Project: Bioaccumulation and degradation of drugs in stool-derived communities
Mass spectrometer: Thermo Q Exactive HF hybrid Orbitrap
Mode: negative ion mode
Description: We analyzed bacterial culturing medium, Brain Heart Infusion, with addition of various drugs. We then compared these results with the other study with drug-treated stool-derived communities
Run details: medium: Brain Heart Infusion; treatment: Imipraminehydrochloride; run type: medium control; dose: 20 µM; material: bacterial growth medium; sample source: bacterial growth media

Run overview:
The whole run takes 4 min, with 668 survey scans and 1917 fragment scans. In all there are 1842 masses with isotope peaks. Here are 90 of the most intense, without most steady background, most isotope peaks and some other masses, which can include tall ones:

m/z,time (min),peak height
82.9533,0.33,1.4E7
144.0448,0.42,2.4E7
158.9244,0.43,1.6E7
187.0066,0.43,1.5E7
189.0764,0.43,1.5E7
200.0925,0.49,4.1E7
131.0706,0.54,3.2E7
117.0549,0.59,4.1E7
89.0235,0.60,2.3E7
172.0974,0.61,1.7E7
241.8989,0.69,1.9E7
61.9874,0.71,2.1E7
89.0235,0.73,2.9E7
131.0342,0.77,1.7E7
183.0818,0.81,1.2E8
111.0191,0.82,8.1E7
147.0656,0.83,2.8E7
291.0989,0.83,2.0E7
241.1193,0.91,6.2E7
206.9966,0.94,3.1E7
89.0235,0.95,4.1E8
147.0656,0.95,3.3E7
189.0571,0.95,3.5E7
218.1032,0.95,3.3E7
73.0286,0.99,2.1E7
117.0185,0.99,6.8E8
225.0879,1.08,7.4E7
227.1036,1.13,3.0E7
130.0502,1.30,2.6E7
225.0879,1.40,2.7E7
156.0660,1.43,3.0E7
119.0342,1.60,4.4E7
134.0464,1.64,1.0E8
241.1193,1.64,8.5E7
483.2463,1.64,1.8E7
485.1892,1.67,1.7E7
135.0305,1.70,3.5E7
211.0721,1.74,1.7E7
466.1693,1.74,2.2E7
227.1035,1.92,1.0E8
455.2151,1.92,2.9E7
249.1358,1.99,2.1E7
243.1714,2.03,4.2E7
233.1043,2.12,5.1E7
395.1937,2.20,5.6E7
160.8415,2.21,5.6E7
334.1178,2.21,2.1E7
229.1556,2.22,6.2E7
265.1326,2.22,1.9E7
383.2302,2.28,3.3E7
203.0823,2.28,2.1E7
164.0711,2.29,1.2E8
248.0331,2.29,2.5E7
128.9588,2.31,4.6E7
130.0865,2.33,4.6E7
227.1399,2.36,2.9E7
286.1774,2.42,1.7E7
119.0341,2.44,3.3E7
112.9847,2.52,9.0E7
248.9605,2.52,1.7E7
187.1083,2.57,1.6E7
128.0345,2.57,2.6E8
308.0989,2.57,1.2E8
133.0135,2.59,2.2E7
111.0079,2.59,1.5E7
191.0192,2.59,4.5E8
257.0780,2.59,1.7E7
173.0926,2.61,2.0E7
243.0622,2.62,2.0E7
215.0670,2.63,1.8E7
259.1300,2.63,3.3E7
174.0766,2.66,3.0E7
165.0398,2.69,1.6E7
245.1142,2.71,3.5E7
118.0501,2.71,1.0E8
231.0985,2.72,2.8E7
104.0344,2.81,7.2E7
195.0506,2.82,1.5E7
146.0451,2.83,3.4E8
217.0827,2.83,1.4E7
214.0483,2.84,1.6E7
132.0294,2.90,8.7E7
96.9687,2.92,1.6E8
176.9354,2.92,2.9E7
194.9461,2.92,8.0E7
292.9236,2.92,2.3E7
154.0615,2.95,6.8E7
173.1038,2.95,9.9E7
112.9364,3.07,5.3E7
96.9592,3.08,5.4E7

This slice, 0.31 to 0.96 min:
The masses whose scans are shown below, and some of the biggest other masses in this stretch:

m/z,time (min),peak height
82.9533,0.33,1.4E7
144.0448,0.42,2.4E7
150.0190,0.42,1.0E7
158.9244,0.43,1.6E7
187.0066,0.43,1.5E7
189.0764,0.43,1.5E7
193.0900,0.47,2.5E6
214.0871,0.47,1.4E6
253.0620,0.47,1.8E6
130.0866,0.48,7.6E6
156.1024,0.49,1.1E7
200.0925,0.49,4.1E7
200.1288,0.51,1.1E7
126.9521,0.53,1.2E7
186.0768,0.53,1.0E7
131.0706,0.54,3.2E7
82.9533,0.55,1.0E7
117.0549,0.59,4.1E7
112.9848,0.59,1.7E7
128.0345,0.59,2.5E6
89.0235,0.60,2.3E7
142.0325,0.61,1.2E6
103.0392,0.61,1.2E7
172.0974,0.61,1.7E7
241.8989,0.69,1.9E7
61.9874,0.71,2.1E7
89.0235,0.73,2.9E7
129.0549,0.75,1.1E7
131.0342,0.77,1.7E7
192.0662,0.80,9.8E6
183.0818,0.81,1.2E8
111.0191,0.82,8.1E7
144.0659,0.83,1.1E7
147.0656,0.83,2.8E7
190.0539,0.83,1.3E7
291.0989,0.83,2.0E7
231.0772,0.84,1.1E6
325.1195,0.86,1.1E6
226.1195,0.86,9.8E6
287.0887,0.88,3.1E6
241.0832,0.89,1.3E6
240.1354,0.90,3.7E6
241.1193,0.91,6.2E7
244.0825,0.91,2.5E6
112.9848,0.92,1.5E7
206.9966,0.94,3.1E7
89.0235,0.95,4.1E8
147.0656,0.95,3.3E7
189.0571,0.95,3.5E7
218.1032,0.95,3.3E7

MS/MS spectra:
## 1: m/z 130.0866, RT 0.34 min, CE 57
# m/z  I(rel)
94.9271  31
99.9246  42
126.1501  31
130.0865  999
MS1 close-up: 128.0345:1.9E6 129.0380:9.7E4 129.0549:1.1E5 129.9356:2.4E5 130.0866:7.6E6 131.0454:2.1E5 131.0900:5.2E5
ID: Ion formula probably C6H12NO2-.

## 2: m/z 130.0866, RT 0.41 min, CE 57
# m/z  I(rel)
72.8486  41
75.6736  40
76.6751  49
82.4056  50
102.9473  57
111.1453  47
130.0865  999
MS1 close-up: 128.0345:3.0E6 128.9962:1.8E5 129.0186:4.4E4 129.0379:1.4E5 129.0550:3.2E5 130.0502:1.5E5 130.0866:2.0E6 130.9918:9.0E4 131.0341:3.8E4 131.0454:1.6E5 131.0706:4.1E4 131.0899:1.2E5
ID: Ion formula probably C6H12NO2-. This scan alone may not settle the call.

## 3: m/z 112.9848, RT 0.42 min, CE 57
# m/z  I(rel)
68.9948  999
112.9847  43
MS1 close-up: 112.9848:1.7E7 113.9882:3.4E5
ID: Losses from the precursor: CO2 to 68.9948. Likely Trifluoroacetic acid, O=C(O)C(F)(F)F (C2HF3O2, [M-H]-). This scan alone may not settle the call. (p = 0.77).
Possible structures for C2HF3O2 [M-H]- (probability):
Trifluoroacetic acid, O=C(O)C(F)(F)F (0.77)
not listed (0.23)

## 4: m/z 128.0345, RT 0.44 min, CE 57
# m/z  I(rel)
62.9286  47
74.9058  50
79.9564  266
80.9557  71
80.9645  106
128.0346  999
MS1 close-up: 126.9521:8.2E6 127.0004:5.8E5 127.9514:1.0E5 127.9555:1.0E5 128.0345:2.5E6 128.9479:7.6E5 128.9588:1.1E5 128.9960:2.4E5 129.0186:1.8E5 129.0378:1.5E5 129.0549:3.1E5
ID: Ion formula probably C5H6NO3-.

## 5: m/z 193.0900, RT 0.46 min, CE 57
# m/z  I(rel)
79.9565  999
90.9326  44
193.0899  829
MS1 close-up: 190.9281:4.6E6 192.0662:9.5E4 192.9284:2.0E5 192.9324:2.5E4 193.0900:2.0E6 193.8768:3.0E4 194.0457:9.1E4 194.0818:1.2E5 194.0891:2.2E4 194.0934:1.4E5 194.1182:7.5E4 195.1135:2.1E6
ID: Tentatively octane-1-sulfonic acid, CCCCCCCCS(=O)(=O)O (C8H18O3S, [M-H]-). (p = 0.66).
Possible structures for C8H18O3S [M-H]- (probability):
octane-1-sulfonic acid, CCCCCCCCS(=O)(=O)O (0.66)
not listed (0.34)

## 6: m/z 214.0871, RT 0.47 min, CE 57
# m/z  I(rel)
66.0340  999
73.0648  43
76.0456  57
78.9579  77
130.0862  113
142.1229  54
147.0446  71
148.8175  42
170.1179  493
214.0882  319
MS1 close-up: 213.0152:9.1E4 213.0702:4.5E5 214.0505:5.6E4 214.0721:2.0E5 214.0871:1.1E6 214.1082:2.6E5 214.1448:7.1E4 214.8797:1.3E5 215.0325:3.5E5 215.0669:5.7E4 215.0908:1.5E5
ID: Likely 3-phenyl-2-pyrrolylpropanoic acid, O=C(O)C(Cc1ccccc1)n1cccc1 (C13H13NO2, [M-H]-). (p = 0.78).
Possible structures for C13H13NO2 [M-H]- (probability):
3-phenyl-2-pyrrolylpropanoic acid, O=C(O)C(Cc1ccccc1)n1cccc1 (0.78)
not listed (0.22)

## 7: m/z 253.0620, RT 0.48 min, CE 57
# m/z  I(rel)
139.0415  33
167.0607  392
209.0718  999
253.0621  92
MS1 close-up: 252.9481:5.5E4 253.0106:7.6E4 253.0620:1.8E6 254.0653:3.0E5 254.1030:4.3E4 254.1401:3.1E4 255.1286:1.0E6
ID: Losses from the precursor: CO2 to 209.0718, C3H2O3 to 167.0607. Fragments: 209.0718 C13H9N2O-, 167.0607 C11H7N2-. Tentatively 9H-Pyrido(3,4-b)indole-3-carboxylic acid, 1-acetyl-, CC(=O)c1nc(C(=O)O)cc2c1[nH]c1ccccc12 (C14H10N2O3, [M-H]-). (p = 0.65). Likely class: Harmala alkaloids.
Possible structures for C14H10N2O3 [M-H]- (probability):
9H-Pyrido(3,4-b)indole-3-carboxylic acid, 1-acetyl-, CC(=O)c1nc(C(=O)O)cc2c1[nH]c1ccccc12 (0.65)
1-acetylpyrido[3,4-b]indole-1-carboxylic acid, CC(=O)C1(C(=O)O)N=CC=C2C1=Nc1ccccc12 (0.06)
6-acetyl-9H-pyrido[3,4-b]indole-3-carboxylic acid, CC(=O)c1ccc2[nH]c3cnc(C(=O)O)cc3c2c1 (0.03)
not listed (0.26)

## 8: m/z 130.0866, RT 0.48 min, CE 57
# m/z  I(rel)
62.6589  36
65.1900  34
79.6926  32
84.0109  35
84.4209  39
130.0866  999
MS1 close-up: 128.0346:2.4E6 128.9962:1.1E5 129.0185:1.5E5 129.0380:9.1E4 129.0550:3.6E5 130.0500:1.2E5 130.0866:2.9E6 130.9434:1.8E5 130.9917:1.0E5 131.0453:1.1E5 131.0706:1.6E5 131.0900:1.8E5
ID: Ion formula probably C6H12NO2-. May be an in-source fragment.

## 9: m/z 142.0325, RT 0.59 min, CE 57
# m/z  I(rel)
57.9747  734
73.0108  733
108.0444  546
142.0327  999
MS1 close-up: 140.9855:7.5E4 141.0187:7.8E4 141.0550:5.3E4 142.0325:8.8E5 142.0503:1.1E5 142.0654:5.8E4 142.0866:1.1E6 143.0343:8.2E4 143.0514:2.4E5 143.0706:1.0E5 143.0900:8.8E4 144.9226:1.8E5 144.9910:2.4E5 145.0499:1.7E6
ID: Assigned product ions: 73.0108 C3H5S-, 57.9747 CNS-. The ion is C6H8NOS-. (p = 0.94)

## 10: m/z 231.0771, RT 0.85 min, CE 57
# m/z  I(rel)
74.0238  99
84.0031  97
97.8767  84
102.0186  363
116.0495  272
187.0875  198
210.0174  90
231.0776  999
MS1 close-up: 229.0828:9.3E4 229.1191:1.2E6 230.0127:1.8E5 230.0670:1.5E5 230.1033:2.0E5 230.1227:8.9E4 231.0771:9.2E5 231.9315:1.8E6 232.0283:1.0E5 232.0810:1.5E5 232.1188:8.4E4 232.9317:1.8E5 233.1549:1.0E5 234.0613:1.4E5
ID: Likely formula C12H12N2O3 ([M-H]-, ion C12H11N2O3-). (p = 0.93)

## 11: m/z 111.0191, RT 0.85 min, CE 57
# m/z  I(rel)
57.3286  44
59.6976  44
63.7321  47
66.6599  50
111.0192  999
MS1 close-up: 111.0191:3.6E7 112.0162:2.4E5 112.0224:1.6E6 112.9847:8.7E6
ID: Ion formula probably C4H3N2O2-. This scan alone may not settle the call.

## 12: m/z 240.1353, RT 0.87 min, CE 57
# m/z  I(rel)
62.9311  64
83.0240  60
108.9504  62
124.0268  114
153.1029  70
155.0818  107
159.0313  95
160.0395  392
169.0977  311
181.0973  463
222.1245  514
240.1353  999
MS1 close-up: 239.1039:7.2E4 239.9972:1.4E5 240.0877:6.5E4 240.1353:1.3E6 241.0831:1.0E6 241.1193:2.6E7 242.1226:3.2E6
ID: Losses from the precursor: H2O to 222.1245. Tentatively CC(C)CC1NC(=O)C(CCC(N)=O)NC1=O or a related isomer (C11H19N3O3, [M-H]-). (p = 0.57) Likely class: Carboxylic acids and derivatives.

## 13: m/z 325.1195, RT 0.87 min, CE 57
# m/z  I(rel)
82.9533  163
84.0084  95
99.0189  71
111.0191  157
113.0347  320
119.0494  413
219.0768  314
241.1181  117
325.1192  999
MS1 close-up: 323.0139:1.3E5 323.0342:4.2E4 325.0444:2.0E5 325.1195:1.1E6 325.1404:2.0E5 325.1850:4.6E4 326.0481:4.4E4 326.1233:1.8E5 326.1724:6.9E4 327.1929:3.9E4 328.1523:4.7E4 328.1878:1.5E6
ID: Likely O=C1NC(Cc2ccc(O)cc2)C(=O)NC1Cc1ccc(O)cc1 or a close isomer (C18H18N2O4, [M-H]-). (p = 0.81)

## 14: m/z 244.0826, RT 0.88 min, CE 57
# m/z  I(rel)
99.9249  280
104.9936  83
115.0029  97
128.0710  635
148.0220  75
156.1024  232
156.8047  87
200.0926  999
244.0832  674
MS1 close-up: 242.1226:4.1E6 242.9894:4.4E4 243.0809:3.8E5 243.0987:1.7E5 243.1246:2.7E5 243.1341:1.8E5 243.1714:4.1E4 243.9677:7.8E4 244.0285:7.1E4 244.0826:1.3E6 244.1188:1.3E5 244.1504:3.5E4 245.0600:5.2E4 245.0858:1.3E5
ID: Losses from the precursor: CO2 to 200.0926. Ion formula probably C10H14NO6-. (p = 0.78)

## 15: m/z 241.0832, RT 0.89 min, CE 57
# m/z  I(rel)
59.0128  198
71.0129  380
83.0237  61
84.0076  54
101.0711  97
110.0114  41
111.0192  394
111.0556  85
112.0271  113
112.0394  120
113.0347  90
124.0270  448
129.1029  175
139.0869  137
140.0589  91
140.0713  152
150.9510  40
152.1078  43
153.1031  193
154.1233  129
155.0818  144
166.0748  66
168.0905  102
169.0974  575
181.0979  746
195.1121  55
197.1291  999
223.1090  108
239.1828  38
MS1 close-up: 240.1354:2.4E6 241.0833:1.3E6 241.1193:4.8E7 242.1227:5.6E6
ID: Ion formula probably C8H18O6P-. Another ion of the same compound would help confirm this. (p = 0.64) The spectrum may be mixed.

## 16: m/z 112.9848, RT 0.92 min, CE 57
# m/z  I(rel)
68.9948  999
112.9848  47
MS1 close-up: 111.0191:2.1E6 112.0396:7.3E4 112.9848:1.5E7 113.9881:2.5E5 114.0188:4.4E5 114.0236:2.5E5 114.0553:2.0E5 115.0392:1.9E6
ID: Losses from the precursor: CO2 to 68.9948. Likely Trifluoroacetic acid, O=C(O)C(F)(F)F (C2HF3O2, [M-H]-). This scan alone may not settle the call. (p = 0.77).
Possible structures for C2HF3O2 [M-H]- (probability):
Trifluoroacetic acid, O=C(O)C(F)(F)F (0.77)
not listed (0.23)

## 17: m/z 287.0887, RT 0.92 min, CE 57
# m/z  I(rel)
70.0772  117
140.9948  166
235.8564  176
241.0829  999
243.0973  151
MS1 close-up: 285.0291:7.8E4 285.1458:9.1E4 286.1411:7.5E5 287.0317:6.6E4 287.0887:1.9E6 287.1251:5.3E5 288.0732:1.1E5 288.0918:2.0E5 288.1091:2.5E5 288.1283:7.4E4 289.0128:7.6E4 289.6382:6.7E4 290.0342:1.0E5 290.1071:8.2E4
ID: Losses from the precursor: CO2 to 243.0973, CH2O2 to 241.0829. Fragment formulas: 241.0829 C8H18O6P-, 140.9948 C2H6O5P-. Ion formula probably C9H20O8P-. (p = 0.54)

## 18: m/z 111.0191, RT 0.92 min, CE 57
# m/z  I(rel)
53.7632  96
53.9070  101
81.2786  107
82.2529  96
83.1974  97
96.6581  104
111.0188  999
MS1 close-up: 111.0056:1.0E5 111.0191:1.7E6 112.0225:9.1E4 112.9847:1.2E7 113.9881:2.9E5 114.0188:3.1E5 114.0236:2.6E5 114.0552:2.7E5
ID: Ion formula probably C4H3N2O2-. This scan alone may not settle the call.

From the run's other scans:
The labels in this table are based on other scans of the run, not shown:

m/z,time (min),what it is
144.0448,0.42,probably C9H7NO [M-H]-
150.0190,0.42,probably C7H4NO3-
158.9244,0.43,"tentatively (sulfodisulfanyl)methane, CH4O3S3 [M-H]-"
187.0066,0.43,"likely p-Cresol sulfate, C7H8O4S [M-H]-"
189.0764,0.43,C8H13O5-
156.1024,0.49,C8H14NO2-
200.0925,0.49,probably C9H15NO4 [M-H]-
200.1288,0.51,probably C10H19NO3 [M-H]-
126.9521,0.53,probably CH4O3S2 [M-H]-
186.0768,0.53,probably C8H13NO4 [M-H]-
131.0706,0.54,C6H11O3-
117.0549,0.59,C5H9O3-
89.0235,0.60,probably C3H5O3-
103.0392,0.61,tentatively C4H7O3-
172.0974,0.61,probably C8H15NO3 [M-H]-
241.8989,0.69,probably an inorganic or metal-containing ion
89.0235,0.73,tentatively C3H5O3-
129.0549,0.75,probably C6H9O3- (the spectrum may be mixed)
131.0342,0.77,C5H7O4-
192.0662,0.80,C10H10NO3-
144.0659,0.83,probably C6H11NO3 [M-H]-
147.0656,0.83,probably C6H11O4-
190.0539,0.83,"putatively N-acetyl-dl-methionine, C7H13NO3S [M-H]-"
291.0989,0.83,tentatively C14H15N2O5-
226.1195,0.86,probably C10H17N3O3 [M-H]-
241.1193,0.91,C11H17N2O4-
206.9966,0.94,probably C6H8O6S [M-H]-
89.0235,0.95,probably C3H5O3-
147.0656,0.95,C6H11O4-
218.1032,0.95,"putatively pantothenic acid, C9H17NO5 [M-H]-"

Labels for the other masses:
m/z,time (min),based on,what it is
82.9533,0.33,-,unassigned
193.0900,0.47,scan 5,"tentatively octane-1-sulfonic acid, C8H18O3S [M-H]-, usually a lab contaminant"
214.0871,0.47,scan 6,"likely 3-phenyl-2-pyrrolylpropanoic acid, C13H13NO2 [M-H]-"
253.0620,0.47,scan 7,"tentatively 9H-Pyrido(3,4-b)indole-3-carboxylic acid, 1-acetyl-, C14H10N2O3 [M-H]-"
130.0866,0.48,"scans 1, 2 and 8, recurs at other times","tentatively C6H12NO2- (perhaps background, or a peak's tail)"
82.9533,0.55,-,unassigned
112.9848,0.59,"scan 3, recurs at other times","likely Trifluoroacetic acid, C2HF3O2 [M-H]-, usually a lab contaminant (perhaps background, or a peak's tail)"
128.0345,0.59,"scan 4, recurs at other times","tentatively C5H6NO3- (perhaps background, or a peak's tail)"
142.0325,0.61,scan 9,C6H8NOS-
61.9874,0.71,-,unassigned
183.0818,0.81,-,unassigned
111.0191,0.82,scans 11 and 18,tentatively C4H3N2O2-
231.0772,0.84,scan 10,probably C12H12N2O3 [M-H]-
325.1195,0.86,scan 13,"likely O=C1NC(Cc2ccc(O)cc2)C(=O)NC1Cc1ccc(O)cc1 or an isomer, C18H18N2O4 [M-H]-"
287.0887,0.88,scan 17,tentatively C9H20O8P-
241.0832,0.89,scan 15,tentatively C8H18O6P- (the spectrum may be mixed)
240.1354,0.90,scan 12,"tentatively CC(C)CC1NC(=O)C(CCC(N)=O)NC1=O or an isomer, C11H19N3O3 [M-H]-"
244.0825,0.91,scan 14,tentatively C10H14NO6-
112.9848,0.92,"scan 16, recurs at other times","likely Trifluoroacetic acid, C2HF3O2 [M-H]-, usually a lab contaminant (perhaps background, or a peak's tail)"
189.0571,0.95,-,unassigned